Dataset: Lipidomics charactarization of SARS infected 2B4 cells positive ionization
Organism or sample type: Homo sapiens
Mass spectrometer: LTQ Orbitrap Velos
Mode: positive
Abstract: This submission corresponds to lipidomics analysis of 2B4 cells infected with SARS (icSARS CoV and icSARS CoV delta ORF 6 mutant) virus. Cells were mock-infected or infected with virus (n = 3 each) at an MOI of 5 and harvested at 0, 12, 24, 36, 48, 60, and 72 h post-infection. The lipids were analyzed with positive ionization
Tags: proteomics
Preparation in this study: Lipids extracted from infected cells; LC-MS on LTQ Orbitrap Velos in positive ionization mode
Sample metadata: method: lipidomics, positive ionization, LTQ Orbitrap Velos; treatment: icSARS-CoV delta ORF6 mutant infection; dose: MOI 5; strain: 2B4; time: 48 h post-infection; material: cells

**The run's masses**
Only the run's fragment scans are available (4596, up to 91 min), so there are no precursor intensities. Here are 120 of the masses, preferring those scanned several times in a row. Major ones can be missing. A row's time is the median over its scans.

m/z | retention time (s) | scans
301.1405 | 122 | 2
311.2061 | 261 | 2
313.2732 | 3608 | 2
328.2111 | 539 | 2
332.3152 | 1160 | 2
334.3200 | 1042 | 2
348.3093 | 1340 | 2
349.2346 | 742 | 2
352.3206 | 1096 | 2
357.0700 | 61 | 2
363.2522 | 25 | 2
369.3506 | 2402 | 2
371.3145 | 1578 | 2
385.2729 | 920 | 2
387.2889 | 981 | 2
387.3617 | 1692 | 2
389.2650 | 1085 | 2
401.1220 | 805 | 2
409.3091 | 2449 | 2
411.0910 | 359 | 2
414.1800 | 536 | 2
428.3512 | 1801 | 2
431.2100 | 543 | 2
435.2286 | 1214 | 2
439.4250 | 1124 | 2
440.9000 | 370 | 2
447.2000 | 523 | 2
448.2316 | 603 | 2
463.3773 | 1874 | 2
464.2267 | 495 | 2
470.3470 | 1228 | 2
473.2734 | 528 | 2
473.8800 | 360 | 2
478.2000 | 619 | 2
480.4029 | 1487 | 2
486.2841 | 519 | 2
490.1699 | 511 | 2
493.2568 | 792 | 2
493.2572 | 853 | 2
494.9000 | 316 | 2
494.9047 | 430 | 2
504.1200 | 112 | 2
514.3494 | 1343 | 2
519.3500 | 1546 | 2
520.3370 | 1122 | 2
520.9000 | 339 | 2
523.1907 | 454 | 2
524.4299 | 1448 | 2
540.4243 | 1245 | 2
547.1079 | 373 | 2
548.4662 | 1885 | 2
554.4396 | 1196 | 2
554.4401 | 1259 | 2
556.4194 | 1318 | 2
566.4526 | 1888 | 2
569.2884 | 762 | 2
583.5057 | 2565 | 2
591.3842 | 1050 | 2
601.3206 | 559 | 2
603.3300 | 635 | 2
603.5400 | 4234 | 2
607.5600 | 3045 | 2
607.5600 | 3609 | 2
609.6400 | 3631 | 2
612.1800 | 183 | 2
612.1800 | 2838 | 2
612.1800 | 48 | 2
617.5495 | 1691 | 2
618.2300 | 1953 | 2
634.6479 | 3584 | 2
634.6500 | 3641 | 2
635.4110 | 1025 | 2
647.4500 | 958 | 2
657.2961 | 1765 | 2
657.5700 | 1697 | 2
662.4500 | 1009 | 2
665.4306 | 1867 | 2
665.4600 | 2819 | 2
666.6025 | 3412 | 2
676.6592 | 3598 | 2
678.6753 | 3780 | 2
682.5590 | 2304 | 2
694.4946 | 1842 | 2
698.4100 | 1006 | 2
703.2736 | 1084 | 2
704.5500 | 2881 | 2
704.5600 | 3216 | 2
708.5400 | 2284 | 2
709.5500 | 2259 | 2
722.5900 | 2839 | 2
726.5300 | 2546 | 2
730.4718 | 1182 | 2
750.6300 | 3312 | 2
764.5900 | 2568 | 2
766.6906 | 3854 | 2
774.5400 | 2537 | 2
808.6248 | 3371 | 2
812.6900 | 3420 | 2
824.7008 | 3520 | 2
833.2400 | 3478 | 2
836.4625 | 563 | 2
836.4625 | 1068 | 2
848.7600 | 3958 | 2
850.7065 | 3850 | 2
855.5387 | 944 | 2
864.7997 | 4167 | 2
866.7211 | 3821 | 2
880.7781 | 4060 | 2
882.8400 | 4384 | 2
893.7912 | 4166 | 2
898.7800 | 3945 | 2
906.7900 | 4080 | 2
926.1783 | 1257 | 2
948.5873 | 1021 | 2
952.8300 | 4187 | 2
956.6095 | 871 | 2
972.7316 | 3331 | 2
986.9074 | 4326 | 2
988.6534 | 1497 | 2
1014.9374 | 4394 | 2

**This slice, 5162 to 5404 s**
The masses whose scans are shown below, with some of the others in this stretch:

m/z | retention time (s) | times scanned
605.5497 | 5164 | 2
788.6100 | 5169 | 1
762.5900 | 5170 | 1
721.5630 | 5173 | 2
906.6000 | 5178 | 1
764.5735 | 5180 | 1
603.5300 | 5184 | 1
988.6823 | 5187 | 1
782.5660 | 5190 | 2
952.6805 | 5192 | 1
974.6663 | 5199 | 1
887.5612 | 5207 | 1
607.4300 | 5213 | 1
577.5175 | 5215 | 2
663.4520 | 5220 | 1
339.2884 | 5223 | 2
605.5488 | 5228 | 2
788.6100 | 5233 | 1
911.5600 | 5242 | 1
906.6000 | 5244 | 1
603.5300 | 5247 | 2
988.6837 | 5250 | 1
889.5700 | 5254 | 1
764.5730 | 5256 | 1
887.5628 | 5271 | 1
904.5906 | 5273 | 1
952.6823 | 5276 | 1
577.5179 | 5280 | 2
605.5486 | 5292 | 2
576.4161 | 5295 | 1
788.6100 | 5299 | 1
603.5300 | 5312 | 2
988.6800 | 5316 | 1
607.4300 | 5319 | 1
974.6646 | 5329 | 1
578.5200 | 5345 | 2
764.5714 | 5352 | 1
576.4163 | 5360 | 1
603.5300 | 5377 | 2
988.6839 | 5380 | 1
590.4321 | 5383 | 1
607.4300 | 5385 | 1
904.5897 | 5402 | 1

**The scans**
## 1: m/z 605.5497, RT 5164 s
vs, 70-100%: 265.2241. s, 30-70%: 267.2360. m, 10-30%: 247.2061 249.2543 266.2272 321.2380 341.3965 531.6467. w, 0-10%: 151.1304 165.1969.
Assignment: Composition C39H73O4+; not identified further. This scan alone may not settle the call. Some main peaks are unassigned, so the spectrum may be mixed.

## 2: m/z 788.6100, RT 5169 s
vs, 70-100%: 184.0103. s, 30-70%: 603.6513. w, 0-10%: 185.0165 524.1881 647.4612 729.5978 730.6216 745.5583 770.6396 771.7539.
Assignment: Best ion formula, uncertain: C44H87NO8P+. This scan alone may not settle the call.

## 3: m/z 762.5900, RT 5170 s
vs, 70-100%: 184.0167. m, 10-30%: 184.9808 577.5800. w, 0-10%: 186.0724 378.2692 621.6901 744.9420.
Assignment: Best ion formula, uncertain: C44H81N3O5P+. This ion alone may not settle the call.

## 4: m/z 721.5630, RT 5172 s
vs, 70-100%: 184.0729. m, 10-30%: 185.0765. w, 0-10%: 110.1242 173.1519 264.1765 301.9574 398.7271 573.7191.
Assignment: Likely the lipid SM 37:4;O2 (C42H79N2O6P, [M+H-H2O]+). (p = 0.72)

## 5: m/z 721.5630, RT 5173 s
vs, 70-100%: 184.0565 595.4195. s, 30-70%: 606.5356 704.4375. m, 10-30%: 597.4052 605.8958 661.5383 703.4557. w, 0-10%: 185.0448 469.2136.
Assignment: Best ion formula, uncertain: C42H78N2O5P+. This scan alone may not settle the call. Some main peaks are unassigned, so the spectrum may be mixed.

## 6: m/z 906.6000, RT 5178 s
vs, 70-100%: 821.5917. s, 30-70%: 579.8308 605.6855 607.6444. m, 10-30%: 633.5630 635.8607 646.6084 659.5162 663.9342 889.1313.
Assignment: Best ion formula, uncertain: C47H87NO13P+. The selected precursor is its M+2 isotope peak.

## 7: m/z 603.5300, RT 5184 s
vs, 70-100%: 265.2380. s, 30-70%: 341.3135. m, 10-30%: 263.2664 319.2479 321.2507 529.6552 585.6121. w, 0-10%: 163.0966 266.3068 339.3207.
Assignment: Best ion formula, uncertain: C39H71O4+. This scan alone may not settle the call. Some main peaks are unassigned, so the spectrum may be mixed.

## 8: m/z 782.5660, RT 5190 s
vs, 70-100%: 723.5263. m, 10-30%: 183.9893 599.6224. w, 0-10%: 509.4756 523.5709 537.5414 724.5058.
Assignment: Best ion formula, uncertain: C44H81NO8P+. This scan alone may not settle the call.

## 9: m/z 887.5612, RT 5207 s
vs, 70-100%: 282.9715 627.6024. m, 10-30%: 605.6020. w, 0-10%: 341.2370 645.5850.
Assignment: Best ion formula, uncertain: C47H84O13P+. This scan alone may not settle the call.

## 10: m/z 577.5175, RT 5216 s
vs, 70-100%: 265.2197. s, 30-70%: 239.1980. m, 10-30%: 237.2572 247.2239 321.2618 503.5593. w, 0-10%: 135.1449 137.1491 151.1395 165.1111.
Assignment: Best ion formula, uncertain: C37H69O4+. This scan alone may not settle the call. Some main peaks are unassigned, so the spectrum may be mixed.

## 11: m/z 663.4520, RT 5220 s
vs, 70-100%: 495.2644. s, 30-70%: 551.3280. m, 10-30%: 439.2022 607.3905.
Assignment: Neutral losses: C4H8 to 607.3905. Likely Tris(2,4-di-tert-butylphenyl)phosphate, CC(C)(C)c1ccc(OP(=O)(Oc2ccc(C(C)(C)C)cc2C(C)(C)C)Oc2ccc(C(C)(C)C)cc2C(C)(C)C)c(C(C)(C)C)c1 or a close isomer (C42H63O4P, [M+H]+). (p = 0.75).
Structure candidates for C42H63O4P [M+H]+, most likely first:
- Tris(2,4-di-tert-butylphenyl)phosphate, CC(C)(C)c1ccc(OP(=O)(Oc2ccc(C(C)(C)C)cc2C(C)(C)C)Oc2ccc(C(C)(C)C)cc2C(C)(C)C)c(C(C)(C)C)c1, p=43%
- tris(3,5-ditert-butylphenyl) phosphate, CC(C)(C)c1cc(OP(=O)(Oc2cc(C(C)(C)C)cc(C(C)(C)C)c2)Oc2cc(C(C)(C)C)cc(C(C)(C)C)c2)cc(C(C)(C)C)c1, p=4%
- other, p=53%

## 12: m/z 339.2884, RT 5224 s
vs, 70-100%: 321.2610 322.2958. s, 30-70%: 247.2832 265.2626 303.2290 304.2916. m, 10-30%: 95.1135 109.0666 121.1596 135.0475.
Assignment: Composition C21H39O3+; not identified further. This scan alone may not settle the call. Some main peaks are unassigned, so the spectrum may be mixed.

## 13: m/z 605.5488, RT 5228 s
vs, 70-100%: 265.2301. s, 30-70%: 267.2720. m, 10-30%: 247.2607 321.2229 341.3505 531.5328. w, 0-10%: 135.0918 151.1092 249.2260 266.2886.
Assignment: Composition C39H73O4+; not identified further. This scan alone may not settle the call.

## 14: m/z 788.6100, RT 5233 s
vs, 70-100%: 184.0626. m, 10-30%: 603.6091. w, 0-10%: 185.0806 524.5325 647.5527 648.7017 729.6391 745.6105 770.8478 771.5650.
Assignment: Best ion formula, uncertain: C44H87NO8P+. This scan alone may not settle the call. Some main peaks are unassigned, so the spectrum may be mixed.

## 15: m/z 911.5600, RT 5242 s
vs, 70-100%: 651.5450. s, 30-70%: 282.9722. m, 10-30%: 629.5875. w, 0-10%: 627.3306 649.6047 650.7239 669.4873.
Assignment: A weak lead: PI 38:3, C47H85O13P, [M+Na]+. This scan alone may not settle the call. (p = 0.67)

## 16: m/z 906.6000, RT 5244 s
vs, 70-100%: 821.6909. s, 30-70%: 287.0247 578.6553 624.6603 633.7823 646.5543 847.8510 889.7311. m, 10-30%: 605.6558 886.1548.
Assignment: Best ion formula, uncertain: C47H89NO13P+. This ion alone may not settle the call. Some main peaks are unassigned, so the spectrum may be mixed.

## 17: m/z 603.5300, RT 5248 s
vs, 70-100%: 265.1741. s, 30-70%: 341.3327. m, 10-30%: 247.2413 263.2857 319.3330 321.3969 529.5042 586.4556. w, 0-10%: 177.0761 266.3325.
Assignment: Composition C39H71O4+; not identified further. This scan alone may not settle the call. Some main peaks are unassigned, so the spectrum may be mixed.

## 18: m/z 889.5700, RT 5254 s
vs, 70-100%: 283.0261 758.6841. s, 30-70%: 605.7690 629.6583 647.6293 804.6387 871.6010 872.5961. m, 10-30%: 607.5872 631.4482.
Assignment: Best ion formula, uncertain: C47H84O13P+. The selected precursor is its M+2 isotope peak.

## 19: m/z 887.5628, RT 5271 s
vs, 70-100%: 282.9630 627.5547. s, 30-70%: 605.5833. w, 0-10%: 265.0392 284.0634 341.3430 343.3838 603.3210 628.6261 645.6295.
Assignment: A weak lead: PI 38:4, C47H83O13P, [M+H]+. This scan alone may not settle the call. (p = 0.64)

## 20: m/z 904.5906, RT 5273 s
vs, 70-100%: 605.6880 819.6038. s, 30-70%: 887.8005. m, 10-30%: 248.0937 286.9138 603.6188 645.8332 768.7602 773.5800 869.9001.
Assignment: Best ion formula, uncertain: C47H87NO13P+. This scan alone may not settle the call.

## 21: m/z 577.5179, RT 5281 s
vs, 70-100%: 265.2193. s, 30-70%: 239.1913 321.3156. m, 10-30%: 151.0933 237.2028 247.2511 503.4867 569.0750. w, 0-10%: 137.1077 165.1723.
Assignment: Best ion formula, uncertain: C37H69O4+. Some main peaks are unassigned, so the spectrum may be mixed.

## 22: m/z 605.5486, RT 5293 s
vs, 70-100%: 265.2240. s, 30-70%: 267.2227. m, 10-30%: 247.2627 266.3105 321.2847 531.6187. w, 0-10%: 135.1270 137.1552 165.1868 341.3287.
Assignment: Composition C39H73O4+; not identified further. This scan alone may not settle the call. Some main peaks are unassigned, so the spectrum may be mixed.

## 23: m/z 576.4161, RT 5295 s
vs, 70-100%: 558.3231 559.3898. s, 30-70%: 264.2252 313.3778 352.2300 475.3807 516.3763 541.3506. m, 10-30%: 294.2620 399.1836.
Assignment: Neutral losses: NH3 to 559.3898.

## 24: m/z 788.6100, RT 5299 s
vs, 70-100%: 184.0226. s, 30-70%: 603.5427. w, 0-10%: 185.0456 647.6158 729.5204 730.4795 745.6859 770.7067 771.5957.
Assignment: Best ion formula, uncertain: C44H87NO8P+. This scan alone may not settle the call.

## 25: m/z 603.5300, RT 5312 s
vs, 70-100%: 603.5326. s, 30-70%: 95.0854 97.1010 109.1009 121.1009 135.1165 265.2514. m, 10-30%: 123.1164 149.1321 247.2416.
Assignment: Ion C39H71O4+, likely [M+H-H2O]+ of C39H72O5; structure open. (p = 0.86)

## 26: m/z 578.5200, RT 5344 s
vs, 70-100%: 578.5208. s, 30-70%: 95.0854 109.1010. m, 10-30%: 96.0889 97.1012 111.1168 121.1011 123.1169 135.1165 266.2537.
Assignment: Low-mass fragments fit 123.1169 C9H15+, 121.1011 C9H13+, 109.1010 C8H13+, 97.1012 C7H13+, 95.0854 C7H11+.

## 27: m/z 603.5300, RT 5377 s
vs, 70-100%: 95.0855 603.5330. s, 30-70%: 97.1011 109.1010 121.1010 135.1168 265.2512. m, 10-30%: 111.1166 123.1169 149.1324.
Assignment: Ion C39H71O4+, likely [M+H-H2O]+ of C39H72O5; structure open. (p = 0.87)

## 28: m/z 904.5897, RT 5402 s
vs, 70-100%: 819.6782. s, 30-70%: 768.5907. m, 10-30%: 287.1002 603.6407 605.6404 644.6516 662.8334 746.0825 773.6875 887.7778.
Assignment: Best ion formula, uncertain: C47H87NO13P+. Some main peaks are unassigned, so the spectrum may be mixed.

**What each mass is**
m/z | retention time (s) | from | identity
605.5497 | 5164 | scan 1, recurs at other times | probably C39H73O4+ (the spectrum may be mixed) (perhaps background, or a peak's tail)
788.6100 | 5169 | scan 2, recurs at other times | tentatively C44H87NO8P+ (perhaps background, or a peak's tail)
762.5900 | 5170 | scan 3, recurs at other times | tentatively C44H81N3O5P+ (perhaps background, or a peak's tail)
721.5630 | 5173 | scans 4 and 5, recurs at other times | likely SM 37:4;O2, C42H79N2O6P [M+H-H2O]+ (perhaps background, or a peak's tail)
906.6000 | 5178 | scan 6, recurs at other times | perhaps an isotope peak of C47H87NO13P+ (perhaps background, or a peak's tail)
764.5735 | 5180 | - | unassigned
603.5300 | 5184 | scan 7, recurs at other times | tentatively C39H71O4+ (the spectrum may be mixed) (perhaps background, or a peak's tail)
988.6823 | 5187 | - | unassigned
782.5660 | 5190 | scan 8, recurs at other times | tentatively C44H81NO8P+ (perhaps background, or a peak's tail)
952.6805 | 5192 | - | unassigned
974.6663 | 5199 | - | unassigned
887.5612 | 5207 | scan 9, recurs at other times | tentatively C47H84O13P+ (perhaps background, or a peak's tail)
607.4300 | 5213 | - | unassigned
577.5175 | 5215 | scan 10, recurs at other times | tentatively C37H69O4+ (the spectrum may be mixed) (perhaps background, or a peak's tail)
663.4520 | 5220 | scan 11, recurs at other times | likely Tris(2,4-di-tert-butylphenyl)phosphate or an isomer, C42H63O4P [M+H]+, usually a lab contaminant (perhaps background, or a peak's tail)
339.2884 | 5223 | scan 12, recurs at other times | probably C21H39O3+ (the spectrum may be mixed) (perhaps background, or a peak's tail)
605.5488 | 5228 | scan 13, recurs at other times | probably C39H73O4+ (perhaps background, or a peak's tail)
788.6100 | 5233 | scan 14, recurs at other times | tentatively C44H87NO8P+ (the spectrum may be mixed) (perhaps background, or a peak's tail)
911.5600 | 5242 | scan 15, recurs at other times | tentatively PI 38:3, C47H85O13P [M+Na]+ (perhaps background, or a peak's tail)
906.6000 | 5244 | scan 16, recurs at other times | tentatively C47H89NO13P+ (the spectrum may be mixed) (perhaps background, or a peak's tail)
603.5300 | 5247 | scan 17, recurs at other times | probably C39H71O4+ (the spectrum may be mixed) (perhaps background, or a peak's tail)
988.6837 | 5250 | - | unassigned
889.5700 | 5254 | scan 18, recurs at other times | perhaps an isotope peak of C47H84O13P+ (perhaps background, or a peak's tail)
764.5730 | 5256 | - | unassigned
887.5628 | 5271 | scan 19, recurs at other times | tentatively PI 38:4, C47H83O13P [M+H]+ (perhaps background, or a peak's tail)
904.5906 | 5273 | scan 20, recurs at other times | tentatively C47H87NO13P+ (perhaps background, or a peak's tail)
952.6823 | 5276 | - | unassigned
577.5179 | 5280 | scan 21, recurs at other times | tentatively C37H69O4+ (the spectrum may be mixed) (perhaps background, or a peak's tail)
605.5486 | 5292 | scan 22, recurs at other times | probably C39H73O4+ (the spectrum may be mixed) (perhaps background, or a peak's tail)
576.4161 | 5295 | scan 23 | unassigned
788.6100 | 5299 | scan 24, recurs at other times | tentatively C44H87NO8P+ (perhaps background, or a peak's tail)
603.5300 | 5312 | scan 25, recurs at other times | probably C39H72O5 [M+H-H2O]+ (perhaps background, or a peak's tail)
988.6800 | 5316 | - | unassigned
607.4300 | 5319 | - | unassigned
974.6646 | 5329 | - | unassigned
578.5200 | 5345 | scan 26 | unassigned
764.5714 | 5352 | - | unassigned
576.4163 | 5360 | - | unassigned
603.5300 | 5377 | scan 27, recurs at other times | probably C39H72O5 [M+H-H2O]+ (perhaps background, or a peak's tail)
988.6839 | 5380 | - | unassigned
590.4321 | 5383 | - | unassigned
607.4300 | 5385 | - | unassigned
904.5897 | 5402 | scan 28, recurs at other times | tentatively C47H87NO13P+ (the spectrum may be mixed) (perhaps background, or a peak's tail)